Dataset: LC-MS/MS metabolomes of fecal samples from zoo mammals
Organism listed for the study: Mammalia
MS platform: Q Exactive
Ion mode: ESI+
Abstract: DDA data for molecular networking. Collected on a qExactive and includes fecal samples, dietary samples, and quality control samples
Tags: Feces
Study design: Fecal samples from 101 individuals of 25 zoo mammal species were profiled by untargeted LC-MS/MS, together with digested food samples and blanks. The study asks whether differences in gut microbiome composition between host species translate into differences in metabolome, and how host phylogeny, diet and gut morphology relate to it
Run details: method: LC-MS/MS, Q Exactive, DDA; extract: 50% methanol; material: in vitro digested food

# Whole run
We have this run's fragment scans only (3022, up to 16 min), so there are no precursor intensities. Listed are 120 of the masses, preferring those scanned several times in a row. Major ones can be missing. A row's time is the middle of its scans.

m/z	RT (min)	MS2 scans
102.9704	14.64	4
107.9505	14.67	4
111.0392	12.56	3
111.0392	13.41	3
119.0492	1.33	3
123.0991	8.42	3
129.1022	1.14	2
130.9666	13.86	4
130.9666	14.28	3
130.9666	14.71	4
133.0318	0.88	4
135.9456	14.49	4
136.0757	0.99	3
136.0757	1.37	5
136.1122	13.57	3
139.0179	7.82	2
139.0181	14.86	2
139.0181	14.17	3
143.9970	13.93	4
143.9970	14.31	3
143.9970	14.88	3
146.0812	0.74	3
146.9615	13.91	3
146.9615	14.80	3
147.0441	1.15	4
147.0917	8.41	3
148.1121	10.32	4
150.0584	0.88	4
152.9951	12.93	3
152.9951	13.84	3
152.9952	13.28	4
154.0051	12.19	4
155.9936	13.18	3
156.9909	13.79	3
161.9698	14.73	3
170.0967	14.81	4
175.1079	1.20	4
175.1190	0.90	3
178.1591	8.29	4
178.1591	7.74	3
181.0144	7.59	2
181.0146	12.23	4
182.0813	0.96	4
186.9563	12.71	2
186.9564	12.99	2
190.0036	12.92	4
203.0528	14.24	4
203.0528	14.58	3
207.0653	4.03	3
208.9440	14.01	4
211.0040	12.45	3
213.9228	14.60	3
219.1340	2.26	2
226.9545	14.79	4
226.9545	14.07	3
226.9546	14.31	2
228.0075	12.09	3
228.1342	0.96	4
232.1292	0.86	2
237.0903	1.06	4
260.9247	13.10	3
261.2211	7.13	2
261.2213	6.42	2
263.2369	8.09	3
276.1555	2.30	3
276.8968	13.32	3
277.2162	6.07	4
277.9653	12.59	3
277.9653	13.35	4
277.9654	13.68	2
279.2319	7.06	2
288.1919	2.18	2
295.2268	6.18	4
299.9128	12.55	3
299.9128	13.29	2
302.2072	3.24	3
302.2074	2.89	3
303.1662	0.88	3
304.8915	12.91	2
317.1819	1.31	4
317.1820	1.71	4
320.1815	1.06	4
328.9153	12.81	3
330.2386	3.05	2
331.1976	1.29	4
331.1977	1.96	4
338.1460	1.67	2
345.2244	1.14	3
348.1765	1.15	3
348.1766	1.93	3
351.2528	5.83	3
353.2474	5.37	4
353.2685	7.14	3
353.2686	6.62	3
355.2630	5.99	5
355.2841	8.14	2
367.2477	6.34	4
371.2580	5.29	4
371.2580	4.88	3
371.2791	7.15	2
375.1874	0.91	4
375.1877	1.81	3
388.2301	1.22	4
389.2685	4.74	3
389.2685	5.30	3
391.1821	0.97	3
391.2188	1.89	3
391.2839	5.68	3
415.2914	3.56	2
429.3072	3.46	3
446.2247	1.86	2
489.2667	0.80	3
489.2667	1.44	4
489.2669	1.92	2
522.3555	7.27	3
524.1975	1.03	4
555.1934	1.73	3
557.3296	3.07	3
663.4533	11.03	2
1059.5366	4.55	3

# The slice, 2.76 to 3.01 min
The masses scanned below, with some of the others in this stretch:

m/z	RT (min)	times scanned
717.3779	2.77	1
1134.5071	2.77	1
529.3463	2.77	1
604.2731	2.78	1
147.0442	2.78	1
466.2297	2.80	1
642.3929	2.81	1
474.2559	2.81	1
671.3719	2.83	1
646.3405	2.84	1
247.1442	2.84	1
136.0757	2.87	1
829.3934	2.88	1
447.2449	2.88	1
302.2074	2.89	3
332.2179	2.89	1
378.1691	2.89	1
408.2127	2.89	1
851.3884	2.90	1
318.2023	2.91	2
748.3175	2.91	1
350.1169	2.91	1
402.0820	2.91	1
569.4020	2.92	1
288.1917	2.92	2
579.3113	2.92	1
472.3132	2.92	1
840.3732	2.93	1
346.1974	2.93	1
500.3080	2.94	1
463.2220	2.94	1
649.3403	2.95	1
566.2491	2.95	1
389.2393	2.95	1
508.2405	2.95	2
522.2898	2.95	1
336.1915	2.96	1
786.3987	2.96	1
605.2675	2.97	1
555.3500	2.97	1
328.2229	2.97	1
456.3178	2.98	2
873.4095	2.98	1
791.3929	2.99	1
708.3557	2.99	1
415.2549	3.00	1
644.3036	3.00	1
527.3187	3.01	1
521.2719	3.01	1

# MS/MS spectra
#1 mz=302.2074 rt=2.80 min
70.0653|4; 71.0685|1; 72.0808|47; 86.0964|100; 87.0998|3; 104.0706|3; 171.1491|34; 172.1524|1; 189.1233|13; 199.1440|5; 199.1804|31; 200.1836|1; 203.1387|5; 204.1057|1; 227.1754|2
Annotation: C14H28N3O4+; most likely C14H27N3O4 as [M+H]+. No structure assigned. Estimated probability 0.94.
Assigned peaks:
- 72.0808 C4H10N+
- 86.0964 C5H12N+
- 171.1491 C9H19N2O+
- 189.1233 C8H17N2O3+
- 199.1440 C10H19N2O2+
- 199.1804 C11H23N2O+
- 203.1387 C9H19N2O3+ loss of C5H9NO

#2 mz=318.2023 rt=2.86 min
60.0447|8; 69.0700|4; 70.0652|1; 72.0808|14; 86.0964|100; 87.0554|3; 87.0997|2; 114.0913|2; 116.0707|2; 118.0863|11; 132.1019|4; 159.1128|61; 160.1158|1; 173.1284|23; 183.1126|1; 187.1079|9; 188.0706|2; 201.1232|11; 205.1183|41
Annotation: C14H28N3O5+; most likely C14H27N3O5 as [M+H]+. No structure assigned. Estimated probability 0.99. Likely class: Polypeptides.
Assigned peaks:
- 60.0447 C2H6NO+
- 72.0808 C4H10N+
- 86.0964 C5H12N+
- 118.0863 C5H12NO2+
- 159.1128 C7H15N2O2+
- 173.1284 C8H17N2O2+
- 187.1079 C8H15N2O3+
- 201.1232 C9H17N2O3+
- 205.1183 C8H17N2O4+
Structure candidates for C14H27N3O5 [M+H]+, most likely first:
- Ile-Ser-Val, CCC(C)C(N)C(=O)NC(CO)C(=O)NC(C(=O)O)C(C)C (0.44)
- other (0.56)

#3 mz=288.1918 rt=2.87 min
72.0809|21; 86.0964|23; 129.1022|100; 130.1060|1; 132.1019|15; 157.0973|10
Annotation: C13H26N3O4+; most likely C13H25N3O4 as [M+H]+. No structure assigned. Estimated probability 1.00. Likely class: Carboxylic acids and derivatives.
Assigned peaks:
- 72.0809 C4H10N+
- 86.0964 C5H12N+
- 129.1022 C6H13N2O+
- 132.1019 C6H14NO2+
- 157.0973 C7H13N2O2+
Structure candidates for C13H25N3O4 [M+H]+, most likely first:
- Gly-Val-Leu, CC(C)CC(NC(=O)C(NC(=O)CN)C(C)C)C(=O)O (0.32)
- Gly-Val-Ile, CCC(C)C(NC(=O)C(NC(=O)CN)C(C)C)C(=O)O (0.07)
- other (0.61)

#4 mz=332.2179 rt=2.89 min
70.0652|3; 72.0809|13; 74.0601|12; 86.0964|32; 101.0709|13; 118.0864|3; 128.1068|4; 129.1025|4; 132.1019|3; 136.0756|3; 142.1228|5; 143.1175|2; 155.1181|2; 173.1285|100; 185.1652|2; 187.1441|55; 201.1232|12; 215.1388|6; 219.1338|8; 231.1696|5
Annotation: C15H30N3O5+; most likely C15H29N3O5 as [M+H]+. No structure assigned. Estimated probability 0.99.
Assigned peaks:
- 72.0809 C4H10N+
- 74.0601 C3H8NO+
- 86.0964 C5H12N+
- 101.0709 C4H9N2O+
- 129.1025 C6H13N2O+
- 142.1228 C8H16NO+
- 173.1285 C8H17N2O2+
- 187.1441 C9H19N2O2+
- 201.1232 C9H17N2O3+
- 215.1388 C10H19N2O3+
- 219.1338 C9H19N2O4+
- 231.1696 C11H23N2O3+
Structure candidates for C15H29N3O5 [M+H]+, most likely first:
- Thr-Val-Leu, CC(C)CC(NC(=O)C(NC(=O)C(N)C(C)O)C(C)C)C(=O)O (0.20)
- Thr-Val-Ile, CCC(C)C(NC(=O)C(NC(=O)C(N)C(C)O)C(C)C)C(=O)O (0.14)
- other (0.66)

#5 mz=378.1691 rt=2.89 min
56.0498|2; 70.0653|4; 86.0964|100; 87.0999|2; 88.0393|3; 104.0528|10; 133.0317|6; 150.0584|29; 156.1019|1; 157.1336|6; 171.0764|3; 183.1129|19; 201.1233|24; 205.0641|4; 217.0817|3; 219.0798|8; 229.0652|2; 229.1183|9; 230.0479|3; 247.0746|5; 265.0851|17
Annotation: Tentatively Ile-Asp-Met, CCC(C)C(N)C(=O)NC(CC(=O)O)C(=O)NC(CCSC)C(=O)O or a related isomer (C15H27N3O6S, [M+H]+). Estimated probability 0.50. Likely class: Polypeptides.
Assigned peaks:
- 86.0964 C5H12N+
- 104.0528 C4H10NS+
- 133.0317 C5H9O2S+
- 150.0584 C5H12NO2S+
- 157.1336 C8H17N2O+
- 183.1129 C9H15N2O2+
- 201.1233 C9H17N2O3+
- 219.0798 C8H15N2O3S+
- 229.1183 C10H17N2O4+
- 247.0746 C9H15N2O4S+
- 265.0851 C9H17N2O5S+

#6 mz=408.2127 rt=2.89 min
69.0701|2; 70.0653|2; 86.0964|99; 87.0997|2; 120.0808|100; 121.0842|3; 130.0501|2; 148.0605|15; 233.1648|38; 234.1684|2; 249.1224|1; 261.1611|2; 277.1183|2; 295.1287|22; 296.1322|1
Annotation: C20H30N3O6+; most likely C20H29N3O6 as [M+H]+. No structure assigned. Estimated probability 1.00. Likely class: Polypeptides.
Assigned peaks:
- 86.0964 C5H12N+
- 120.0808 C8H10N+
- 148.0605 C5H10NO4+
- 233.1648 C14H21N2O+
- 295.1287 C14H19N2O5+
Structure candidates for C20H29N3O6 [M+H]+, most likely first:
- Leu-Phe-Glu, CC(C)CC(N)C(=O)NC(Cc1ccccc1)C(=O)NC(CCC(=O)O)C(=O)O (0.28)
- Ile-Phe-Glu, CCC(C)C(N)C(=O)NC(Cc1ccccc1)C(=O)NC(CCC(=O)O)C(=O)O (0.17)
- other (0.55)

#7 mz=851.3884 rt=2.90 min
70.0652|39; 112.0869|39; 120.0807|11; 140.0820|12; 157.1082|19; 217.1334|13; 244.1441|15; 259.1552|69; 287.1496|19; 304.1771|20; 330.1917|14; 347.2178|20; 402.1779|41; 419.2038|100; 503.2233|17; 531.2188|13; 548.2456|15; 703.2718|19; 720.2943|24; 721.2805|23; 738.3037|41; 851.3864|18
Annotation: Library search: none. No formula scored well. Fragments with one fitting formula: 157.1082 C6H13N4O+, 140.0820 C6H10N3O+, 120.0807 C8H10N+, 112.0869 C5H10N3+, 70.0652 C4H8N+.

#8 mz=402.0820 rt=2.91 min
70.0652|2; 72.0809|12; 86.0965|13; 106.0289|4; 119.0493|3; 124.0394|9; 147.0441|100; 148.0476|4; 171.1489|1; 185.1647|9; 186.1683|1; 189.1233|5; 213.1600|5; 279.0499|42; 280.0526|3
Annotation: The ion is C19H16NO9+. Estimated probability 0.98. Likely class: Carboxylic acids and derivatives.
Assigned peaks:
- 124.0394 C6H6NO2+
- 147.0441 C9H7O2+
- 279.0499 C13H11O7+

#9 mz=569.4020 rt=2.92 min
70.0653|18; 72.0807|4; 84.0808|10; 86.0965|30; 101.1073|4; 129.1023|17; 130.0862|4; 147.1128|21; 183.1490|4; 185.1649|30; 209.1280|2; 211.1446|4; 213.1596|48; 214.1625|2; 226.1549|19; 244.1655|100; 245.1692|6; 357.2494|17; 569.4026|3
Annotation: C28H53N6O6+; most likely C28H52N6O6 as [M+H]+. No structure assigned. Estimated probability 0.97. Likely class: Polypeptides.
Assigned peaks:
- 70.0653 C4H8N+
- 84.0808 C5H10N+
- 86.0965 C5H12N+
- 101.1073 C5H13N2+
- 129.1023 C6H13N2O+
- 130.0862 C6H12NO2+
- 147.1128 C6H15N2O2+
- 185.1649 C10H21N2O+
- 213.1596 C11H21N2O2+
- 226.1549 C11H20N3O2+
- 244.1655 C11H22N3O3+
- 357.2494 C17H33N4O4+
- 569.4026 C28H53N6O6+ (precursor)

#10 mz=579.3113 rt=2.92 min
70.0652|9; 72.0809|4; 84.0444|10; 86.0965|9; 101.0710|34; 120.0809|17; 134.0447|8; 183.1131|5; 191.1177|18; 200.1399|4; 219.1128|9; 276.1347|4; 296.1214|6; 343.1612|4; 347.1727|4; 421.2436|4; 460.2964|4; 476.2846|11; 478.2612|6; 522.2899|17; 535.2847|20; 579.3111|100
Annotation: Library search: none. No formula scored well. Fragments with one fitting formula: 120.0809 C8H10N+, 101.0710 C4H9N2O+, 86.0965 C5H12N+, 84.0444 C4H6NO+, 72.0809 C4H10N+, 70.0652 C4H8N+.

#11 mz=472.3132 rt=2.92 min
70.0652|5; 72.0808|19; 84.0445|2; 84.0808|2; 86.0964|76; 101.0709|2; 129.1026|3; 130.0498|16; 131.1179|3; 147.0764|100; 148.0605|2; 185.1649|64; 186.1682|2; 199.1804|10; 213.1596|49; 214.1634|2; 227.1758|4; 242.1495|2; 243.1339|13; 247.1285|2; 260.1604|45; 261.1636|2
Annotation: C22H42N5O6+; most likely C22H41N5O6 as [M+H]+. No structure assigned. Estimated probability 0.99. Likely class: Polypeptides.
Assigned peaks:
- 70.0652 C4H8N+
- 72.0808 C4H10N+
- 86.0964 C5H12N+
- 130.0498 C5H8NO3+
- 147.0764 C5H11N2O3+
- 185.1649 C10H21N2O+
- 199.1804 C11H23N2O+
- 213.1596 C11H21N2O2+
- 227.1758 C12H23N2O2+
- 243.1339 C11H19N2O4+
- 260.1604 C11H22N3O4+

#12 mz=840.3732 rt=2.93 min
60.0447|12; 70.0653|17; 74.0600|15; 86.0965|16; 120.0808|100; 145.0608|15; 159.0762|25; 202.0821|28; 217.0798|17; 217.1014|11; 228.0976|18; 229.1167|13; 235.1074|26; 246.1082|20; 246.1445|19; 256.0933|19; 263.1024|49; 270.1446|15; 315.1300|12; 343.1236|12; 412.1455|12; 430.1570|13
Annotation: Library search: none. No formula scored well. Fragments with one fitting formula: 159.0762 C6H11N2O3+, 145.0608 C5H9N2O3+, 120.0808 C8H10N+, 86.0965 C5H12N+, 74.0600 C3H8NO+, 70.0653 C4H8N+, 60.0447 C2H6NO+.

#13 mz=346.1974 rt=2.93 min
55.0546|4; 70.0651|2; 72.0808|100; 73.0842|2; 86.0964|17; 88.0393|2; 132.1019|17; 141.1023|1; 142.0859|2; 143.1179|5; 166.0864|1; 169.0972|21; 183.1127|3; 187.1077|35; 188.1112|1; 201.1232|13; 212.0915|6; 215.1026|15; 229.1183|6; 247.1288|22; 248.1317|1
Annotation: C15H28N3O6+; most likely C15H27N3O6 as [M+H]+. No structure assigned. Estimated probability 1.00. Likely class: Polypeptides.
Assigned peaks:
- 55.0546 C4H7+
- 72.0808 C4H10N+
- 86.0964 C5H12N+
- 132.1019 C6H14NO2+
- 143.1179 C7H15N2O+
- 169.0972 C8H13N2O2+
- 187.1077 C8H15N2O3+
- 201.1232 C9H17N2O3+
- 212.0915 C10H14NO4+
- 215.1026 C9H15N2O4+
- 229.1183 C10H17N2O4+
- 247.1288 C10H19N2O5+ loss of C5H9NO
Structure candidates for C15H27N3O6 [M+H]+, most likely first:
- Val-Asp-Ile, CCC(C)C(NC(=O)C(CC(=O)O)NC(=O)C(N)C(C)C)C(=O)O (0.09)
- Val-Asp-Leu, CC(C)CC(NC(=O)C(CC(=O)O)NC(=O)C(N)C(C)C)C(=O)O (0.07)
- other (0.84)

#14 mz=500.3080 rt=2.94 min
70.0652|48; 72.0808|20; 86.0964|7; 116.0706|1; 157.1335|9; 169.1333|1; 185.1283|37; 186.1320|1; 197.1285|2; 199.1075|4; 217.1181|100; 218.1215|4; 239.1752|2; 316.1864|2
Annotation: The ion is C23H42N5O7+. Estimated probability 0.99. Likely class: Polypeptides.
Assigned peaks:
- 70.0652 C4H8N+
- 72.0808 C4H10N+
- 86.0964 C5H12N+
- 157.1335 C8H17N2O+
- 185.1283 C9H17N2O2+
- 199.1075 C9H15N2O3+
- 217.1181 C9H17N2O4+

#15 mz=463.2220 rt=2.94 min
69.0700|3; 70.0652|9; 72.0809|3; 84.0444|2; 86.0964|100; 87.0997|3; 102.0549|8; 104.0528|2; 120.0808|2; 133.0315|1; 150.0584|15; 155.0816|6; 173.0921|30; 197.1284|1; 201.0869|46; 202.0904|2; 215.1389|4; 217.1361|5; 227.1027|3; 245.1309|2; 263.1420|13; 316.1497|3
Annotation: C19H35N4O7S+; most likely C19H34N4O7S as [M+H]+. No structure assigned. Estimated probability 0.82.
Assigned peaks:
- 70.0652 C4H8N+
- 86.0964 C5H12N+
- 102.0549 C4H8NO2+
- 150.0584 C5H12NO2S+
- 155.0816 C7H11N2O2+
- 173.0921 C7H13N2O3+
- 201.0869 C8H13N2O4+
- 217.1361 C10H21N2OS+
- 263.1420 C11H23N2O3S+

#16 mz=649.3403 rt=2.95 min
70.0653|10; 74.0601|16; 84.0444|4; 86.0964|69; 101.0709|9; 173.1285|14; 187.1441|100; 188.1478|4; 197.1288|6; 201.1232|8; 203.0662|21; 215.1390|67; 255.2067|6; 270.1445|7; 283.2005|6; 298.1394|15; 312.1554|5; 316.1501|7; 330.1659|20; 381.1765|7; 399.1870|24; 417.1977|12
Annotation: C27H49N6O12+; most likely C27H48N6O12 as [M+H]+. No structure assigned. Estimated probability 0.99. Likely class: Carboxylic acids and derivatives.
Assigned peaks:
- 70.0653 C4H8N+
- 74.0601 C3H8NO+
- 84.0444 C4H6NO+
- 86.0964 C5H12N+
- 101.0709 C4H9N2O+
- 173.1285 C8H17N2O2+
- 187.1441 C9H19N2O2+
- 197.1288 C10H17N2O2+
- 201.1232 C9H17N2O3+
- 203.0662 C7H11N2O5+
- 215.1390 C10H19N2O3+
- 255.2067 C14H27N2O2+
- 270.1445 C12H20N3O4+
- 298.1394 C13H20N3O5+
- 312.1554 C14H22N3O5+
- 316.1501 C13H22N3O6+
- 330.1659 C14H24N3O6+

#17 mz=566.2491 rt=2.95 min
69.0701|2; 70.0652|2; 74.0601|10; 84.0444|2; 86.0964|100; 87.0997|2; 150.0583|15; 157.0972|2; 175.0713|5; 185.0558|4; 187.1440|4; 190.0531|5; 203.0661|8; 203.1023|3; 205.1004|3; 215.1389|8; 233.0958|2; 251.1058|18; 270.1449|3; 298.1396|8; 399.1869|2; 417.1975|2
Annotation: The ion is C22H40N5O10S+. Estimated probability 0.97. Likely class: Polypeptides.
Assigned peaks:
- 74.0601 C3H8NO+
- 86.0964 C5H12N+
- 150.0583 C5H12NO2S+
- 175.0713 C6H11N2O4+
- 190.0531 C7H12NO3S+
- 203.0661 C7H11N2O5+
- 215.1389 C10H19N2O3+
- 298.1396 C13H20N3O5+

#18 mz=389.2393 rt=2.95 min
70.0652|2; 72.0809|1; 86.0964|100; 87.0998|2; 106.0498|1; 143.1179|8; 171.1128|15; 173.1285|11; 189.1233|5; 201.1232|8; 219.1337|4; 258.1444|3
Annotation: C17H33N4O6+; most likely C17H32N4O6 as [M+H]+. No structure assigned. Estimated probability 0.98. Likely class: Polypeptides.
Assigned peaks:
- 86.0964 C5H12N+
- 143.1179 C7H15N2O+
- 171.1128 C8H15N2O2+
- 173.1285 C8H17N2O2+
- 189.1233 C8H17N2O3+
- 201.1232 C9H17N2O3+
- 219.1337 C9H19N2O4+

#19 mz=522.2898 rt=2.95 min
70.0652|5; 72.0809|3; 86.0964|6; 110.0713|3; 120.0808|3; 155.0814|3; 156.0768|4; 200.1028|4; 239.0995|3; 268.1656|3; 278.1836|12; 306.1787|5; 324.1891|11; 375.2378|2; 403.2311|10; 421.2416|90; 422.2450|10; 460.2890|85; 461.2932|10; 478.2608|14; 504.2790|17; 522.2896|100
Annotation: Tentative composition C23H41N5NaO7+. Estimated probability 0.89.
Assigned peaks:
- 70.0652 C4H8N+
- 86.0964 C5H12N+
- 156.0768 C6H10N3O2+
- 200.1028 C8H14N3O3+
- 278.1836 C13H25N3NaO2+
- 306.1787 C14H25N3NaO3+
- 324.1891 C14H27N3NaO4+
- 403.2311 C19H32N4NaO4+
- 421.2416 C19H34N4NaO5+
- 460.2890 C22H39N5NaO4+ loss of CH2O3
- 504.2790 C23H39N5NaO6+ loss of H2O
- 522.2896 C23H41N5NaO7+ (precursor)
Structure candidates for C23H41N5O7 [M+Na]+, most likely first:
- CC(C)C(NC(=O)C(N)C(C)O)C(=O)N1CCCC1C(=O)N(C)CC(=O)N(C)C(C(=O)O)C(C)C (0.10)
- CCC(C)C(N)C(=O)NCC(=O)NC(CC(C)C)C(=O)N1CCCC1C(=O)NC(C(=O)O)C(C)O (in silico) (0.04)
- other (0.86)

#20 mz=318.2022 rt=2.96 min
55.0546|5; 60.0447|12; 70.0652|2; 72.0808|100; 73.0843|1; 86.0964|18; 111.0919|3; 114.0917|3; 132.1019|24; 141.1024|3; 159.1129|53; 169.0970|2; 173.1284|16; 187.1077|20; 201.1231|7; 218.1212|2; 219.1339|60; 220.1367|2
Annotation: C14H28N3O5+; most likely C14H27N3O5 as [M+H]+. No structure assigned. Estimated probability 1.00. Likely class: Polypeptides.
Assigned peaks:
- 55.0546 C4H7+
- 60.0447 C2H6NO+
- 72.0808 C4H10N+
- 86.0964 C5H12N+
- 132.1019 C6H14NO2+
- 159.1129 C7H15N2O2+
- 173.1284 C8H17N2O2+
- 187.1077 C8H15N2O3+
- 201.1231 C9H17N2O3+
- 219.1339 C9H19N2O4+ loss of C5H9NO

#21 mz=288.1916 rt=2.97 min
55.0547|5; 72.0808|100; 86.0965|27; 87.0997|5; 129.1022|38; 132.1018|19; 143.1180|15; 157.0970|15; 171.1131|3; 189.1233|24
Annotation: C13H26N3O4+; most likely C13H25N3O4 as [M+H]+. No structure assigned. Estimated probability 1.00. Likely class: Polypeptides.
Assigned peaks:
- 55.0547 C4H7+
- 72.0808 C4H10N+
- 86.0965 C5H12N+
- 129.1022 C6H13N2O+
- 132.1018 C6H14NO2+
- 143.1180 C7H15N2O+
- 157.0970 C7H13N2O2+
- 189.1233 C8H17N2O3+ loss of C5H9NO
Structure candidates for C13H25N3O4 [M+H]+, most likely first:
- Val-Gly-Ile, CCC(C)C(NC(=O)CNC(=O)C(N)C(C)C)C(=O)O (0.36)
- Val-Gly-Leu, CC(C)CC(NC(=O)CNC(=O)C(N)C(C)C)C(=O)O (0.09)
- other (0.55)

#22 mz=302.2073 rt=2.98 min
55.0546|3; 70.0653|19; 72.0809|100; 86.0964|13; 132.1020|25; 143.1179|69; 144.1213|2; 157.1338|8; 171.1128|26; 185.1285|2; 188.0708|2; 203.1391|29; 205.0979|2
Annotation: C14H28N3O4+; most likely C14H27N3O4 as [M+H]+. No structure assigned. Estimated probability 0.98.
Assigned peaks:
- 70.0653 C4H8N+
- 72.0809 C4H10N+
- 86.0964 C5H12N+
- 132.1020 C6H14NO2+
- 143.1179 C7H15N2O+
- 157.1338 C8H17N2O+
- 171.1128 C8H15N2O2+
- 203.1391 C9H19N2O3+ loss of C5H9NO
Structure candidates for C14H27N3O4 [M+H]+, most likely first:
- Ala-Val-Ile, CCC(C)C(NC(=O)C(NC(=O)C(C)N)C(C)C)C(=O)O (0.17)
- Ala-Val-Leu, CC(C)CC(NC(=O)C(NC(=O)C(C)N)C(C)C)C(=O)O (0.12)
- other (0.71)

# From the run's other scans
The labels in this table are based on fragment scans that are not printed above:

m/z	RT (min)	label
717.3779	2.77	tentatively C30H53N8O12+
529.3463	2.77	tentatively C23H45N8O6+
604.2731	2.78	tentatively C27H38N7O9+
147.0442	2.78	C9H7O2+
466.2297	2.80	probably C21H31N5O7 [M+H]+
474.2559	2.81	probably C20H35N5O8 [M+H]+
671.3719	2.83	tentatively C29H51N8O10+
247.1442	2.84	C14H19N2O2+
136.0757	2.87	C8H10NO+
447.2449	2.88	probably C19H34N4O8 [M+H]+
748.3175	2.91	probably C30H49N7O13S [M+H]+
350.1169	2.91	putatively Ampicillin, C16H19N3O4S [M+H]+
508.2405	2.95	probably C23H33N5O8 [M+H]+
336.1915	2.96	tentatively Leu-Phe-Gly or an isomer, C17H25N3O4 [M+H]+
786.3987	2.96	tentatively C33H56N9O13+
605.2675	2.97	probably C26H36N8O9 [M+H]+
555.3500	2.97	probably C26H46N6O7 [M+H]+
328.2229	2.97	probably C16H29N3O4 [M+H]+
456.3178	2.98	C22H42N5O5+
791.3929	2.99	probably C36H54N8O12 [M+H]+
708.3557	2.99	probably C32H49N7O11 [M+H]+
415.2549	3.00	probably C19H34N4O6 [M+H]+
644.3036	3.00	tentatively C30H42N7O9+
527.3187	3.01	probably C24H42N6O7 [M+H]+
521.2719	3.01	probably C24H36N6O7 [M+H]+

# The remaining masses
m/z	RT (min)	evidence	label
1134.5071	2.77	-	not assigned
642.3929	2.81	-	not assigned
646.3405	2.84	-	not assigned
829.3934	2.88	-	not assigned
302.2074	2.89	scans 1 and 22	probably C14H27N3O4 [M+H]+
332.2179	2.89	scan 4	probably C15H29N3O5 [M+H]+
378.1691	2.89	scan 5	tentatively Ile-Asp-Met or an isomer, C15H27N3O6S [M+H]+
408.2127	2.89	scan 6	probably C20H29N3O6 [M+H]+
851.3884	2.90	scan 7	not assigned
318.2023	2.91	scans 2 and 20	probably C14H27N3O5 [M+H]+
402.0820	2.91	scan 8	C19H16NO9+
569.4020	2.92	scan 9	probably C28H52N6O6 [M+H]+
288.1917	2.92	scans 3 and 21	probably C13H25N3O4 [M+H]+
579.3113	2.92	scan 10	not assigned
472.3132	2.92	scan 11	probably C22H41N5O6 [M+H]+
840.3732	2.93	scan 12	not assigned
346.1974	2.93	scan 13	probably C15H27N3O6 [M+H]+
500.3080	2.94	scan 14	C23H42N5O7+
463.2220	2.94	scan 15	probably C19H34N4O7S [M+H]+
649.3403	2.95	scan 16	probably C27H48N6O12 [M+H]+
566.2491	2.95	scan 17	C22H40N5O10S+
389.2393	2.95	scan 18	probably C17H32N4O6 [M+H]+
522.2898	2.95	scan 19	tentatively C23H41N5NaO7+
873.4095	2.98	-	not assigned